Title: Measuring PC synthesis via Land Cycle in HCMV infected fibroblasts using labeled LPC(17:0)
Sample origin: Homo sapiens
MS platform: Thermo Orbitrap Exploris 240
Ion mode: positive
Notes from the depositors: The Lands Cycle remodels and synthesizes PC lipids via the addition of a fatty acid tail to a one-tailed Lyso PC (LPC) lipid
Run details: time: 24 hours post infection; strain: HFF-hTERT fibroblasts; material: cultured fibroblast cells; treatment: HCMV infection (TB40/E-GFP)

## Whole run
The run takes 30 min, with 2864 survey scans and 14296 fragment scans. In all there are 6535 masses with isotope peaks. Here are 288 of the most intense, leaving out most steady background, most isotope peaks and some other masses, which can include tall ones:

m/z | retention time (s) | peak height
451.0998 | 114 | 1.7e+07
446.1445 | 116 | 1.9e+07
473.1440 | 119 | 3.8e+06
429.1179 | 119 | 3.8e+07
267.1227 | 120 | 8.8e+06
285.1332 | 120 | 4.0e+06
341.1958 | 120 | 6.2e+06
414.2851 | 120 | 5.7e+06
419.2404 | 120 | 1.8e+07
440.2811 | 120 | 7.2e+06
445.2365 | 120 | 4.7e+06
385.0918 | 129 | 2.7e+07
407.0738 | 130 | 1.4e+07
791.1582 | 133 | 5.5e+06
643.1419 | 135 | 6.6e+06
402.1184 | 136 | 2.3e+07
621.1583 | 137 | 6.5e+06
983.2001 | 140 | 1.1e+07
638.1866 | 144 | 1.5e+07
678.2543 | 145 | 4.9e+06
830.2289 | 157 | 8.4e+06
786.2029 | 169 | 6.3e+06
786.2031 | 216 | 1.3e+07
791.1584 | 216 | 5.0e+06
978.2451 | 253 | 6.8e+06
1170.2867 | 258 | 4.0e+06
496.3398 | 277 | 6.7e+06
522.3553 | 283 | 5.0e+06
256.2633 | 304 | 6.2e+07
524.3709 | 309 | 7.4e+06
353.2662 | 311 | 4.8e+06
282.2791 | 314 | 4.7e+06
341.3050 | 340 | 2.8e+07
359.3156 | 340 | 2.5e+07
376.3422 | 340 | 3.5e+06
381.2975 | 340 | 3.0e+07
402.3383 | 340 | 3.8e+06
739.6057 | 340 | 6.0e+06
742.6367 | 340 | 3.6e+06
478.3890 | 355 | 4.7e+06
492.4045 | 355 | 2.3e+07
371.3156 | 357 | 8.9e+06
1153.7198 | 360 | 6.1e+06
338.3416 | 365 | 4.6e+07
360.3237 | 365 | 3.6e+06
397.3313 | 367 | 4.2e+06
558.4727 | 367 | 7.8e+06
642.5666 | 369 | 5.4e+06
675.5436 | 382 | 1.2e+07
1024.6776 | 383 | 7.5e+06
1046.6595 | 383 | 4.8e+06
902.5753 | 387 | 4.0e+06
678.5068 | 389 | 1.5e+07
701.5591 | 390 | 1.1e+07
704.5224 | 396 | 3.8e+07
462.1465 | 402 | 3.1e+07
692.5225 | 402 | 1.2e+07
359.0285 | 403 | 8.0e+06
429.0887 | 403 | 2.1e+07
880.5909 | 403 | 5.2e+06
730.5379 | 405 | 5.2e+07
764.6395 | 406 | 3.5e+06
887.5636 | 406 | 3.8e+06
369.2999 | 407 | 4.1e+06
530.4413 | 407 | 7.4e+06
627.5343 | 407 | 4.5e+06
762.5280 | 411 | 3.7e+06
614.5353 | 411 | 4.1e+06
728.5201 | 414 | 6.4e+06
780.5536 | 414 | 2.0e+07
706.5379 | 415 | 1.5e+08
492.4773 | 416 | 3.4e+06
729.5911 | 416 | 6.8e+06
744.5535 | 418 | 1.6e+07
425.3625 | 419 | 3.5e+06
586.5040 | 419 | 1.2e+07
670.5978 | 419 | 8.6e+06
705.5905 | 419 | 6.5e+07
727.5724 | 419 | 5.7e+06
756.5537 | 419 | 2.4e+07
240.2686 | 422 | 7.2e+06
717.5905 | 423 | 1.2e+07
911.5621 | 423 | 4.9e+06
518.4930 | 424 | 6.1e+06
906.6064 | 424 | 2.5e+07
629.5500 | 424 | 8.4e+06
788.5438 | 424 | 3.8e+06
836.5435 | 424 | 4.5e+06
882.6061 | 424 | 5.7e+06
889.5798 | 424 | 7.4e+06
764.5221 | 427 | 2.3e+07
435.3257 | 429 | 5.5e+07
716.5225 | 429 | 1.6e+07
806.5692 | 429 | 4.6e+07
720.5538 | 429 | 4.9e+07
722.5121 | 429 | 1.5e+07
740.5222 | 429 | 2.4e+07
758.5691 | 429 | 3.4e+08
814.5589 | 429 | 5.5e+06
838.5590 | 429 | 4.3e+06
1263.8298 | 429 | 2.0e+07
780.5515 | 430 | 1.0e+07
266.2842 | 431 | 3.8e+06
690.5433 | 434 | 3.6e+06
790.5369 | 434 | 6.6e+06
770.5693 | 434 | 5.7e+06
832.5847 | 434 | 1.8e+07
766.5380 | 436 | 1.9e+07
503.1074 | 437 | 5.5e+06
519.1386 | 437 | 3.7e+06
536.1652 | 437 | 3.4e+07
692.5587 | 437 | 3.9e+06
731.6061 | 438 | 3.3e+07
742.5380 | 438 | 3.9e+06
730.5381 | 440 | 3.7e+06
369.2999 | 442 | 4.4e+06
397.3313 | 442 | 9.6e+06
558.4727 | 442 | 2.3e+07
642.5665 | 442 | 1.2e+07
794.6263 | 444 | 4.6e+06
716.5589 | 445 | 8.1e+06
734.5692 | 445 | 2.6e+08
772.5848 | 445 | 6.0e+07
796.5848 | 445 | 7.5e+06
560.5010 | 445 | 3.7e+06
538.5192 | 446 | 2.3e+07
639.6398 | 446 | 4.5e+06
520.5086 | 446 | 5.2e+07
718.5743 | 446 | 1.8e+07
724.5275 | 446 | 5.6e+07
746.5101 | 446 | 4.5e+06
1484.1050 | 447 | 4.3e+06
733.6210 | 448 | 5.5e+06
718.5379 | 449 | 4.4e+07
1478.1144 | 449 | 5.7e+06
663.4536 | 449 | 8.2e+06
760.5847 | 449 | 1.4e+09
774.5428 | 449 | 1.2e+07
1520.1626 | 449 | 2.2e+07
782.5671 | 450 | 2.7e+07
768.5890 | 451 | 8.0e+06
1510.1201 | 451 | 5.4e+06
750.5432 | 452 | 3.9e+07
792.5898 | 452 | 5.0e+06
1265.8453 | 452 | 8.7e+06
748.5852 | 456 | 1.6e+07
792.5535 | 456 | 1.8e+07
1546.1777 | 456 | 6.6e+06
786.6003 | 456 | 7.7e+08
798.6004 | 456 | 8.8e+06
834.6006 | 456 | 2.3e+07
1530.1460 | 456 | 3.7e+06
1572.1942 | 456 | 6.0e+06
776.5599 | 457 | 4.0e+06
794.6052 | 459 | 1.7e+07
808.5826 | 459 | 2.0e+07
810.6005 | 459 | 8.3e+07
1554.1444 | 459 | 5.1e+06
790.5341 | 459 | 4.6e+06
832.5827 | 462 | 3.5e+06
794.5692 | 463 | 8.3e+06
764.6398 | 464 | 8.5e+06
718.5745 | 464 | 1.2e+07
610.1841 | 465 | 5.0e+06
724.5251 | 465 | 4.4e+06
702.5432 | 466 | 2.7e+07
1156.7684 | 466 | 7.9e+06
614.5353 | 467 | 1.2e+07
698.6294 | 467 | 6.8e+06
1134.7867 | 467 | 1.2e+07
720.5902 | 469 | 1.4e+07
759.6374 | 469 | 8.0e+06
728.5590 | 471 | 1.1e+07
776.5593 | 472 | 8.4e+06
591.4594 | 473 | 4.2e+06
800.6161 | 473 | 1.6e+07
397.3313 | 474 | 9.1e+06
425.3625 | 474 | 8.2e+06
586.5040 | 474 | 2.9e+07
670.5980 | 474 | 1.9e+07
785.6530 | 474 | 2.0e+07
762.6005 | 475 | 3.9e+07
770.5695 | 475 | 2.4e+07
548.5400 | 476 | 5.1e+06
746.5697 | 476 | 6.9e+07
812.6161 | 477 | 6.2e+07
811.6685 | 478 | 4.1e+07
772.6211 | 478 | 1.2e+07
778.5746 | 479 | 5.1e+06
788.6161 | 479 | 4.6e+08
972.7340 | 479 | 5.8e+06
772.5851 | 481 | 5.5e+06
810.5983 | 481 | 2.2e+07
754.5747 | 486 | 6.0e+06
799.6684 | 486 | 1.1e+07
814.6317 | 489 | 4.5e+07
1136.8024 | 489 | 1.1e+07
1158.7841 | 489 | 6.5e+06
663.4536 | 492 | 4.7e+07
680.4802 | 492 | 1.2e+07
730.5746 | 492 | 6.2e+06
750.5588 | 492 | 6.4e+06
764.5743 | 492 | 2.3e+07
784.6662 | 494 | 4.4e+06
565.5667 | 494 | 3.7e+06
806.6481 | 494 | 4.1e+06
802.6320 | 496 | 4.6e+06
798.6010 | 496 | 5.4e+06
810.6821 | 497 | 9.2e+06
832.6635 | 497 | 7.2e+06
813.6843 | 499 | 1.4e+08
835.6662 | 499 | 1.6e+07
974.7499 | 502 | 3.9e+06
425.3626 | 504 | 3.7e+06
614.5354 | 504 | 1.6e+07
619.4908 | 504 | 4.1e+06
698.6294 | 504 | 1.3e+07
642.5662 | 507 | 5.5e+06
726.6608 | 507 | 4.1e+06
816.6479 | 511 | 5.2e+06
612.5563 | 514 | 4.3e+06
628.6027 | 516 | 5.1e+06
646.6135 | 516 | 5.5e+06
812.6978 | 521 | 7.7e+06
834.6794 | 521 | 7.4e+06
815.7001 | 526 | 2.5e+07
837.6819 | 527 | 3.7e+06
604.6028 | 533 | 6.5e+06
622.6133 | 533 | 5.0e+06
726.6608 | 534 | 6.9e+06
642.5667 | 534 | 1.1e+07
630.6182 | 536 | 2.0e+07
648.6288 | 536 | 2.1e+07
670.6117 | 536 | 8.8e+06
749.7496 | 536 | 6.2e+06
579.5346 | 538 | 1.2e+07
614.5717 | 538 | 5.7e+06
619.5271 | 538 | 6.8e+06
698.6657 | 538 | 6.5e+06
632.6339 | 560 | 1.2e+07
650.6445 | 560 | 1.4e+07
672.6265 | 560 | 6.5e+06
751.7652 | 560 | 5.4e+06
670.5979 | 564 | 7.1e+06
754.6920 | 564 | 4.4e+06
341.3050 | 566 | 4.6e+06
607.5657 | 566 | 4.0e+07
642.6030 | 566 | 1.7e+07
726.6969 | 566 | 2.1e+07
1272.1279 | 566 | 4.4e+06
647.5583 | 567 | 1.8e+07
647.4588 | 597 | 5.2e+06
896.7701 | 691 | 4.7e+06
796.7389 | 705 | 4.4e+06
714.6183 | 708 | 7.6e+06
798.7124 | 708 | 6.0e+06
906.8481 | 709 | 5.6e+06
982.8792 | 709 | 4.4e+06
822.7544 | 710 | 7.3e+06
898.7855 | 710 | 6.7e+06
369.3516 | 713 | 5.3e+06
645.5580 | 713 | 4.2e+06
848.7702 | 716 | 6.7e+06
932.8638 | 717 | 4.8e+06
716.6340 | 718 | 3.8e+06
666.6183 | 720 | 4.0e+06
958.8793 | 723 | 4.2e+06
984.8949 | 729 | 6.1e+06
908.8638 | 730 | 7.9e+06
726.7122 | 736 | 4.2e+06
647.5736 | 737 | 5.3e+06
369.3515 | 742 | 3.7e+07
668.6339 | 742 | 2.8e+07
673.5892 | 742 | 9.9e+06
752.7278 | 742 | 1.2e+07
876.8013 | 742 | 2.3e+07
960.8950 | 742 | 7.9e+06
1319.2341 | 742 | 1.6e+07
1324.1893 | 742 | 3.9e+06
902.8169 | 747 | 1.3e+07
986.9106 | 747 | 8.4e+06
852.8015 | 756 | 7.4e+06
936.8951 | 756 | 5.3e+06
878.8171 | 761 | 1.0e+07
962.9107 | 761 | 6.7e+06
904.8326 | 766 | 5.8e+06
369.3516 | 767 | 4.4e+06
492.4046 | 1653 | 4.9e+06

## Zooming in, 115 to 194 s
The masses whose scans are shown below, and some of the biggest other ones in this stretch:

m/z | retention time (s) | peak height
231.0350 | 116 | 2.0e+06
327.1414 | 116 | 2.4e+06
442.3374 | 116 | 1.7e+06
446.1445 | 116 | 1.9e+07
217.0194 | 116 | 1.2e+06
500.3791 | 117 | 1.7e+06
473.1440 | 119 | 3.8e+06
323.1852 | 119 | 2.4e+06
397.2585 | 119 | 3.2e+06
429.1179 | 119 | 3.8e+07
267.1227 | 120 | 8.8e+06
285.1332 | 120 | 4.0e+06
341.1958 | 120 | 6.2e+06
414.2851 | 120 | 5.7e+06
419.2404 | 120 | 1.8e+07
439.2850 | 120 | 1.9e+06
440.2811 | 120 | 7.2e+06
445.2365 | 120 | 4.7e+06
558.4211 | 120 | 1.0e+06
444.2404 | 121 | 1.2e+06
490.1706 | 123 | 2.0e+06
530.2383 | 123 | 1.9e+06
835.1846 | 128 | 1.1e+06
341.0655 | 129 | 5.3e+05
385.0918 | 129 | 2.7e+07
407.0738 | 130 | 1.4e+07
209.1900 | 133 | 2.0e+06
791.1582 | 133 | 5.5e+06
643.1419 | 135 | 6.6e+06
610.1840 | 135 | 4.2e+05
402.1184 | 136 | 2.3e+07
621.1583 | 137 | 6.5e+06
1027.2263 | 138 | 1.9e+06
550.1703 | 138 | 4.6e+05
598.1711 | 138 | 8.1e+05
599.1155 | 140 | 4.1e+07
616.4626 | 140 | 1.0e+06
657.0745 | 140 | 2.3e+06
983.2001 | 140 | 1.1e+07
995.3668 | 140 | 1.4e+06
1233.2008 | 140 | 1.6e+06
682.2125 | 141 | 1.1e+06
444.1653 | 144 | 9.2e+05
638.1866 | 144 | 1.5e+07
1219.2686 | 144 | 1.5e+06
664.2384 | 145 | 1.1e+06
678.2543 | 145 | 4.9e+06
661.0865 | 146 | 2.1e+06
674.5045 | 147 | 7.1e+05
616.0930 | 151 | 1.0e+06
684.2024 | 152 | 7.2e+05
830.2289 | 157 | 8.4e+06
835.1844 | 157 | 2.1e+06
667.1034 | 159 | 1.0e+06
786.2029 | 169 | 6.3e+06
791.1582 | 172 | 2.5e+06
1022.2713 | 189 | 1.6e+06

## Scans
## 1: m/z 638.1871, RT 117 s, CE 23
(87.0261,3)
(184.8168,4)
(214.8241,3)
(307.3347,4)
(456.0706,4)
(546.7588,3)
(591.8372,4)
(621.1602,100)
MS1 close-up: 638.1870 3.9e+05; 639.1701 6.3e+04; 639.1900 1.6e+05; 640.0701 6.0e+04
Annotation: Ranked ion formulas (unconfirmed): C33H36NO8S2+ 0.52; C27H35F3NO11S+ 0.15. Neutral losses: NH3 to 621.1602.

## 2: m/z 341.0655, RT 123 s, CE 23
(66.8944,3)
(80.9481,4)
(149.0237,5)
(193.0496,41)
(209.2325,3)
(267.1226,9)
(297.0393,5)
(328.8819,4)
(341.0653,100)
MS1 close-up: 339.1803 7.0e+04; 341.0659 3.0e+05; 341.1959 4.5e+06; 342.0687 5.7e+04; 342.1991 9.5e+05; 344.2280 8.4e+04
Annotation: Best ion formula, uncertain: C18H13O7+. The spectrum may be mixed.
Peak assignments: m/z 341.0653 C18H13O7+ (precursor) | m/z 297.0393 C16H9O6+ | m/z 193.0496 C10H9O4+ | m/z 149.0237 C8H5O3+
Structure candidates, most likely first: O=C(O)c1ccccc1C(=O)OCCOC(=O)c1ccccc1C(=O)O as [M+H-H2O]+: 20% | O=C1OCCOC(=O)c2ccc(cc2)C(=O)OC(=O)c2ccc1cc2 as [M+H]+ (in silico): 5% | not listed: 75%

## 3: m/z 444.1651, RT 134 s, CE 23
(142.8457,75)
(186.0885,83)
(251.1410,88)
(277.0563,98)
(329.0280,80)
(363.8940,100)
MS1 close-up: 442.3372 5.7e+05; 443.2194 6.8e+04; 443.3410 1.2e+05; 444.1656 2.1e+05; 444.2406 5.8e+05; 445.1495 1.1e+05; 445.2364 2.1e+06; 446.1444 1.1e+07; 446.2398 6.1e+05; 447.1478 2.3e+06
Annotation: Best ion formula, uncertain: C23H26NO8+. This ion alone may not settle the call. The spectrum may be mixed.

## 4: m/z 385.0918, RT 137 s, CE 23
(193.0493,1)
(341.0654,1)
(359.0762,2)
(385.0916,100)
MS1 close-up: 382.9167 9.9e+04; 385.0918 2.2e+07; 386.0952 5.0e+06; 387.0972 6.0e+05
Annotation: [M+H]+ of C20H16O8; best candidate, uncertain: O=C1OCCOC(=O)c2ccc(cc2)C(=O)OCCOC(=O)c2ccc1cc2.
Peak assignments: m/z 385.0916 C20H17O8+ (precursor) | m/z 359.0762 C18H15O8+ | m/z 341.0654 C18H13O7+ | m/z 193.0493 C10H9O4+
Structure candidates for C20H16O8 [M+H]+, most likely first: O=C1OCCOC(=O)c2ccc(cc2)C(=O)OCCOC(=O)c2ccc1cc2: 63% | O=C1OCCOC(=O)c2cccc(c2)C(=O)OCCOC(=O)c2cccc1c2: 5% | not listed: 32%

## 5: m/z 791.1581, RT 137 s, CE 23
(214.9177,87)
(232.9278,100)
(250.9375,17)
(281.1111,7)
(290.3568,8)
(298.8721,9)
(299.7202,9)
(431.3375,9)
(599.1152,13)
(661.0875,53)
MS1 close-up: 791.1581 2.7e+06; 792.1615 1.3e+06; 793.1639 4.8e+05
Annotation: Best ion formula, uncertain: C40H32NaO16+. This ion alone may not settle the call. Much of the strong signal is not assigned to this ion.

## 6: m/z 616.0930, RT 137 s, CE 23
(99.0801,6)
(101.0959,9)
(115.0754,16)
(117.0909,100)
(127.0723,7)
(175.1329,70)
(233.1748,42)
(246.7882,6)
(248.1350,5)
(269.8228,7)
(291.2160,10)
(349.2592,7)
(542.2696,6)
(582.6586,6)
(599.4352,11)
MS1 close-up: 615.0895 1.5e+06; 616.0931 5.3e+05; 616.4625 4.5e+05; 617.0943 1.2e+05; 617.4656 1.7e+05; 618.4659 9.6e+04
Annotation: Not annotated.

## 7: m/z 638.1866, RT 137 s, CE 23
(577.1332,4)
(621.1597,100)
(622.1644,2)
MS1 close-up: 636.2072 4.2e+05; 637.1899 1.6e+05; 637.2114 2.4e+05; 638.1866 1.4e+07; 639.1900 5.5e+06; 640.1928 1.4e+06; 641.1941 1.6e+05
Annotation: Best ion formula, uncertain: C32H32NO13+.
Peak assignments: m/z 621.1597 C32H29O13+ | m/z 577.1332 C30H25O12+

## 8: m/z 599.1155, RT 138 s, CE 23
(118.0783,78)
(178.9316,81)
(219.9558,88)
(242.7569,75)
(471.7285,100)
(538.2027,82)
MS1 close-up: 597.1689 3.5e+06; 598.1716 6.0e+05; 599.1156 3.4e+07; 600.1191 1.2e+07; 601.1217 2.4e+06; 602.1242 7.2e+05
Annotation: Best ion formula, uncertain: C30H24NaO12+. This ion alone may not settle the call. Much of the strong signal is not assigned to this ion.

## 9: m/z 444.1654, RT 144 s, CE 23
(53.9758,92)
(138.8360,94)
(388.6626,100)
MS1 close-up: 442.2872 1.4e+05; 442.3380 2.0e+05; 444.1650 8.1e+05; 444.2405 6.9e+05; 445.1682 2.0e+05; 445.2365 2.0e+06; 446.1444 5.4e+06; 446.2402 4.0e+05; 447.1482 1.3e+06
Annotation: Best ion formula, uncertain: C23H26NO8+. This ion alone may not settle the call.

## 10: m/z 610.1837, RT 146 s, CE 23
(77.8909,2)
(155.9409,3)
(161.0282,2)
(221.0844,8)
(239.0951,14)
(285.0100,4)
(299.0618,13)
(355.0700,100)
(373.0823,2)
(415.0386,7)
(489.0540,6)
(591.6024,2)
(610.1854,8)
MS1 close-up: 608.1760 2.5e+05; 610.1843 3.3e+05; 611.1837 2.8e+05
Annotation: Likely siloxane background ion.

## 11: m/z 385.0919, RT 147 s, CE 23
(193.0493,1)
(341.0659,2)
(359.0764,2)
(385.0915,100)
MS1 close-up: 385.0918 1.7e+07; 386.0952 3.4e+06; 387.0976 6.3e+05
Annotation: [M+H]+ of C20H16O8; best candidate, uncertain: O=C1OCCOC(=O)c2ccc(cc2)C(=O)OCCOC(=O)c2ccc1cc2.
Peak assignments: m/z 385.0915 C20H17O8+ (precursor) | m/z 359.0764 C18H15O8+ | m/z 341.0659 C18H13O7+ | m/z 193.0493 C10H9O4+
Structure candidates for C20H16O8 [M+H]+, most likely first: O=C1OCCOC(=O)c2ccc(cc2)C(=O)OCCOC(=O)c2ccc1cc2: 63% | O=C1OCCOC(=O)c2cccc(c2)C(=O)OCCOC(=O)c2cccc1c2: 5% | not listed: 32%

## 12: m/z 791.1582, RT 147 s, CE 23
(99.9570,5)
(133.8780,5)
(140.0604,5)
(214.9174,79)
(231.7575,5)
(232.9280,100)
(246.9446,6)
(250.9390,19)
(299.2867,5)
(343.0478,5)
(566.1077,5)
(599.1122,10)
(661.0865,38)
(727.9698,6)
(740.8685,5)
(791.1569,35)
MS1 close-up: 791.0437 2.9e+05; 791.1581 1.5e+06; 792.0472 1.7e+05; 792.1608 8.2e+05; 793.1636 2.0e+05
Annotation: Best ion formula, uncertain: C40H32NaO16+. This ion alone may not settle the call. Much of the strong signal is not assigned to this ion.

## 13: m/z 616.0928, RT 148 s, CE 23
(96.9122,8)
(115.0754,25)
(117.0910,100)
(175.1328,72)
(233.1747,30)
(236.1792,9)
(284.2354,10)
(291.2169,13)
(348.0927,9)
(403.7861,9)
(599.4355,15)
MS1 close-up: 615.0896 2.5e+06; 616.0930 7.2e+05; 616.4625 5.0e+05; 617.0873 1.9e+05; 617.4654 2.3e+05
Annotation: Unassigned.

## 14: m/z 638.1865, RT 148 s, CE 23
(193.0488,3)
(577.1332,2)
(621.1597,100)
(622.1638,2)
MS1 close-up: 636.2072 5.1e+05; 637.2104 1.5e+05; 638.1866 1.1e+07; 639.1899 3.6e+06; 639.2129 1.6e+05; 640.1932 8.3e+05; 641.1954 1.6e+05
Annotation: Best ion formula, uncertain: C32H32NO13+.
Peak assignments: m/z 621.1597 C32H29O13+

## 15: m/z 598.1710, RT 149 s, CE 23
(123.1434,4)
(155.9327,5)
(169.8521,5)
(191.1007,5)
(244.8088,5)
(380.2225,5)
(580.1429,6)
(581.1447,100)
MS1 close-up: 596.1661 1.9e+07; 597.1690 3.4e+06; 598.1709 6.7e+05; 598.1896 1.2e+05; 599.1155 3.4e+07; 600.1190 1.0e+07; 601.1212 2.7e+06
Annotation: Ranked ion formulas (unconfirmed): C27H35BrF2N3O5+ 0.15; C30H34BrFN3O4+ 0.11. Neutral losses: NH3 to 581.1447.

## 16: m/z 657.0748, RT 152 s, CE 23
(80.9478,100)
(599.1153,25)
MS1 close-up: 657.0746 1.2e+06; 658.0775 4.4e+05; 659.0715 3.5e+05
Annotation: Likely inorganic or metal-containing ion. A better scan would help confirm this.

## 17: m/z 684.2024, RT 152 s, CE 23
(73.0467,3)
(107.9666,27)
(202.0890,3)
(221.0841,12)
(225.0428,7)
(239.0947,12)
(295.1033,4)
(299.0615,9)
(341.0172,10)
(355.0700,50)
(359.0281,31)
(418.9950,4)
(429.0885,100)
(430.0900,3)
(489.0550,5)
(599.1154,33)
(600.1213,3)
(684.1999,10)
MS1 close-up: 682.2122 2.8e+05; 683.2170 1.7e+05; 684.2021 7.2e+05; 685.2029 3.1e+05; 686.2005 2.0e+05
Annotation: Likely siloxane background ion.

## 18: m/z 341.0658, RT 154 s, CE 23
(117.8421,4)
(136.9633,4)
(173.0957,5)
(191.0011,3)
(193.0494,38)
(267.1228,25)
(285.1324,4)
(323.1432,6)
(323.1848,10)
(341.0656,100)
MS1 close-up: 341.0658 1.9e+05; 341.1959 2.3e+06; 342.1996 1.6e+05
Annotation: This mass peaks at the same time as that of scan 4, which has this ion among its fragments, so it may be a piece broken off in the ion source. Going by this scan only: Best ion formula, uncertain: C18H13O7+. A better scan would help confirm this. The spectrum may be mixed.

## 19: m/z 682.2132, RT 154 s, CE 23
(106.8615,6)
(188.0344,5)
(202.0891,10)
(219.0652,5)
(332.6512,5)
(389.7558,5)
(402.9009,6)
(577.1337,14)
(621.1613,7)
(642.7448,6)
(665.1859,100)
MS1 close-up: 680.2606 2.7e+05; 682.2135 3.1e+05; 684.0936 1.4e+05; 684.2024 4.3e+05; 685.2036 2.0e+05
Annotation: Ranked ion formulas (unconfirmed): C34H36NO14+ 0.77; C32H38F2NO11S+ 0.13. Top candidate: [M+NH4]+ of C34H32O14. Assuming C34H36NO14+: assigned product ions: 665.1859 C34H33O14+, 621.1613 C32H29O13+, 577.1337 C30H25O12+, 219.0652 C12H11O4+, 188.0344 C10H6NO3+. Neutral losses: NH3 to 665.1859.

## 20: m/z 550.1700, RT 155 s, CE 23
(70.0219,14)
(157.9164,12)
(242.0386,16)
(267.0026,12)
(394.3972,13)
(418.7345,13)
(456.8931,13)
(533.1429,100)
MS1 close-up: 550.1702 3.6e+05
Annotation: Ranked ion formulas (unconfirmed): C26H34BrFN3O4+ 0.15. Neutral losses: NH3 to 533.1429.

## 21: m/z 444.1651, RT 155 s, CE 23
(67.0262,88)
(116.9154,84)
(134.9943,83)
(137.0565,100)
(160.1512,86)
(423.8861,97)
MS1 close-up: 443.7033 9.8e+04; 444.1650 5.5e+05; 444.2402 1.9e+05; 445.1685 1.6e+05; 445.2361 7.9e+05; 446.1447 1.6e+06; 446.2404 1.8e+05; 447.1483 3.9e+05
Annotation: Best ion formula, uncertain: C23H26NO8+. This ion alone may not settle the call.

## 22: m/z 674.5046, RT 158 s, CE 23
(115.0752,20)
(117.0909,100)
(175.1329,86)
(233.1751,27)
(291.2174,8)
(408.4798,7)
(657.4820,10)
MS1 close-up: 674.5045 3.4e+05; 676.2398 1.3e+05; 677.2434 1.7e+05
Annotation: [M+NH4]+ of C33H68O12; best candidate, uncertain: PPG (11), CC(O)COC(C)COC(C)COC(C)COC(C)COC(C)COC(C)COC(C)COC(C)COC(C)COC(C)CO.
Peak assignments: m/z 291.2174 C15H31O5+ | m/z 233.1751 C12H25O4+ | m/z 175.1329 C9H19O3+ | m/z 117.0909 C6H13O2+ | m/z 115.0752 C6H11O2+
Structure candidates for C33H68O12 [M+NH4]+, most likely first: PPG (11), CC(O)COC(C)COC(C)COC(C)COC(C)COC(C)COC(C)COC(C)COC(C)COC(C)COC(C)CO: 70% | not listed: 30%

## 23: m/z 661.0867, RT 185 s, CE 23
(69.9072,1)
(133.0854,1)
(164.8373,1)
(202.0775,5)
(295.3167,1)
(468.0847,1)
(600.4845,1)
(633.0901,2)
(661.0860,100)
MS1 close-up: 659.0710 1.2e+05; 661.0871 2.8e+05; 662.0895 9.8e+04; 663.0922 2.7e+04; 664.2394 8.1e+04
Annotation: Ranked ion formulas (unconfirmed): C29H25O16S+ 0.20.

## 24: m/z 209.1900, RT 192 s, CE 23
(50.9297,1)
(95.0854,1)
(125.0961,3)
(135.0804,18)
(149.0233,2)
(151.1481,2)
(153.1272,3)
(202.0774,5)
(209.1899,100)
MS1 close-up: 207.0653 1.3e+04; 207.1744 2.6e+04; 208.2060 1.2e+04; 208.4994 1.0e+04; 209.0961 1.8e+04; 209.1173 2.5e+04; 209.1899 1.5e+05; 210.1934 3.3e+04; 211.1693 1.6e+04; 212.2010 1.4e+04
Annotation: C14H25O+; most likely C14H24O as [M+H]+. No structure assigned.

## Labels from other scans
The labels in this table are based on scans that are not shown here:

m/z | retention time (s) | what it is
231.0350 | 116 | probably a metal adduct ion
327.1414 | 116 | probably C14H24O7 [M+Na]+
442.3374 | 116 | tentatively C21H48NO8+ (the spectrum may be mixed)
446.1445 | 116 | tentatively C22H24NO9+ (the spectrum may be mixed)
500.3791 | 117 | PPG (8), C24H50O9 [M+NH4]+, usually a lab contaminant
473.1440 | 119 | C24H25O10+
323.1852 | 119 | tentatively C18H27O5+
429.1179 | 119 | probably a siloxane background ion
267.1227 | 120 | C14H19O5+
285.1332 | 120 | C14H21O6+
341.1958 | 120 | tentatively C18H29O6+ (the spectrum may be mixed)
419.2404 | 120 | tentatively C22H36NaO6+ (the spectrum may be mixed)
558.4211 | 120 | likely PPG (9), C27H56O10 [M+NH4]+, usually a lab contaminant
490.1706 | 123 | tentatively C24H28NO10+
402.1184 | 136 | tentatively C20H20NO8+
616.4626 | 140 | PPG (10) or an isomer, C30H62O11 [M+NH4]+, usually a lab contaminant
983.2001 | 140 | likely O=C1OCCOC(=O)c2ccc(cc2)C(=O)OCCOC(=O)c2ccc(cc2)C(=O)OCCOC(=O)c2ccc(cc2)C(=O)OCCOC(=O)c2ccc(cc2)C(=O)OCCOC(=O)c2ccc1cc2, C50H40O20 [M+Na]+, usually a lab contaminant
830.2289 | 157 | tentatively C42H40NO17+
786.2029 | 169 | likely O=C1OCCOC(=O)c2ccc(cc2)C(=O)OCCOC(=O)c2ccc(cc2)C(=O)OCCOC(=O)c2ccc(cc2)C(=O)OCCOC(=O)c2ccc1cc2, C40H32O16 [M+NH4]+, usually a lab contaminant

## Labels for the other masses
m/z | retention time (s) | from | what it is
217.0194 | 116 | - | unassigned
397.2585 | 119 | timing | probably [M+H]+ of the molecule that gives 419.2404 (tentatively C22H36O6)
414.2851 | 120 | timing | probably [M+NH4]+ of the molecule that gives 419.2404 (tentatively C22H36O6)
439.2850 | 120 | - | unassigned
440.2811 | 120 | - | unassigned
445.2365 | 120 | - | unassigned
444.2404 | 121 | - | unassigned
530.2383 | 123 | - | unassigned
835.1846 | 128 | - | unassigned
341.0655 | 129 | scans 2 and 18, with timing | C18H13O7+, probably an in-source fragment of the molecule that gives 385.0918 (C20H16O8), usually a lab contaminant
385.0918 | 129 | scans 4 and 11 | tentatively O=C1OCCOC(=O)c2ccc(cc2)C(=O)OCCOC(=O)c2ccc1cc2, C20H16O8 [M+H]+, usually a lab contaminant
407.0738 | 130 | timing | probably [M+Na]+ of the molecule that gives 385.0918 (C20H16O8), usually a lab contaminant
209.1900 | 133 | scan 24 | probably C14H24O [M+H]+
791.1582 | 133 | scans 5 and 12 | tentatively C40H32NaO16+ (the spectrum may be mixed)
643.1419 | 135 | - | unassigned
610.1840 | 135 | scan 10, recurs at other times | probably a siloxane background ion (perhaps background, or a peak's tail)
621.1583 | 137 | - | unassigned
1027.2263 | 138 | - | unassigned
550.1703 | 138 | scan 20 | unassigned
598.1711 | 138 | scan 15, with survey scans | probably an isotope peak of 594.1602
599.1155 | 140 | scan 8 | tentatively C30H24NaO12+ (the spectrum may be mixed)
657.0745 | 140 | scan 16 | probably an inorganic or metal-containing ion
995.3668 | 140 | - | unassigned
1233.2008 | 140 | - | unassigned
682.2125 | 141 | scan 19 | unassigned
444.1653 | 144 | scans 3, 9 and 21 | tentatively C23H26NO8+ (the spectrum may be mixed)
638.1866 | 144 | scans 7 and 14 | tentatively C32H32NO13+
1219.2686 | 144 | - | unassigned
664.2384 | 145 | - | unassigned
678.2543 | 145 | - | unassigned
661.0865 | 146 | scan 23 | unassigned
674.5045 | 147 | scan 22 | tentatively PPG (11), C33H68O12 [M+NH4]+, usually a lab contaminant
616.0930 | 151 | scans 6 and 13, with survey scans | probably an isotope peak of 615.0897
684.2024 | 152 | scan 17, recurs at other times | probably a siloxane background ion (perhaps background, or a peak's tail)
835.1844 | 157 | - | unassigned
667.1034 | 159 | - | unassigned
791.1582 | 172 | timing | probably [M+Na]+ of the molecule that gives 786.2029 (C40H32O16), usually a lab contaminant
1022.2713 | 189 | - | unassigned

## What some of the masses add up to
- At 120 s, 3 masses probably come from one molecule, C22H36O6: 419.2404 [M+Na]+, 397.2585 [M+H]+ and 414.2851 [M+NH4]+.
- At 129 s, 3 masses probably come from one molecule, tentatively O=C1OCCOC(=O)c2ccc(cc2)C(=O)OCCOC(=O)c2ccc1cc2 (C20H16O8), usually a lab contaminant: 385.0918 [M+H]+, 407.0738 [M+Na]+ and 341.0655 fragment.
- At 169 s, 2 masses probably come from one molecule, likely O=C1OCCOC(=O)c2ccc(cc2)C(=O)OCCOC(=O)c2ccc(cc2)C(=O)OCCOC(=O)c2ccc(cc2)C(=O)OCCOC(=O)c2ccc1cc2 (C40H32O16), usually a lab contaminant: 786.2029 [M+NH4]+ and 791.1582 [M+Na]+.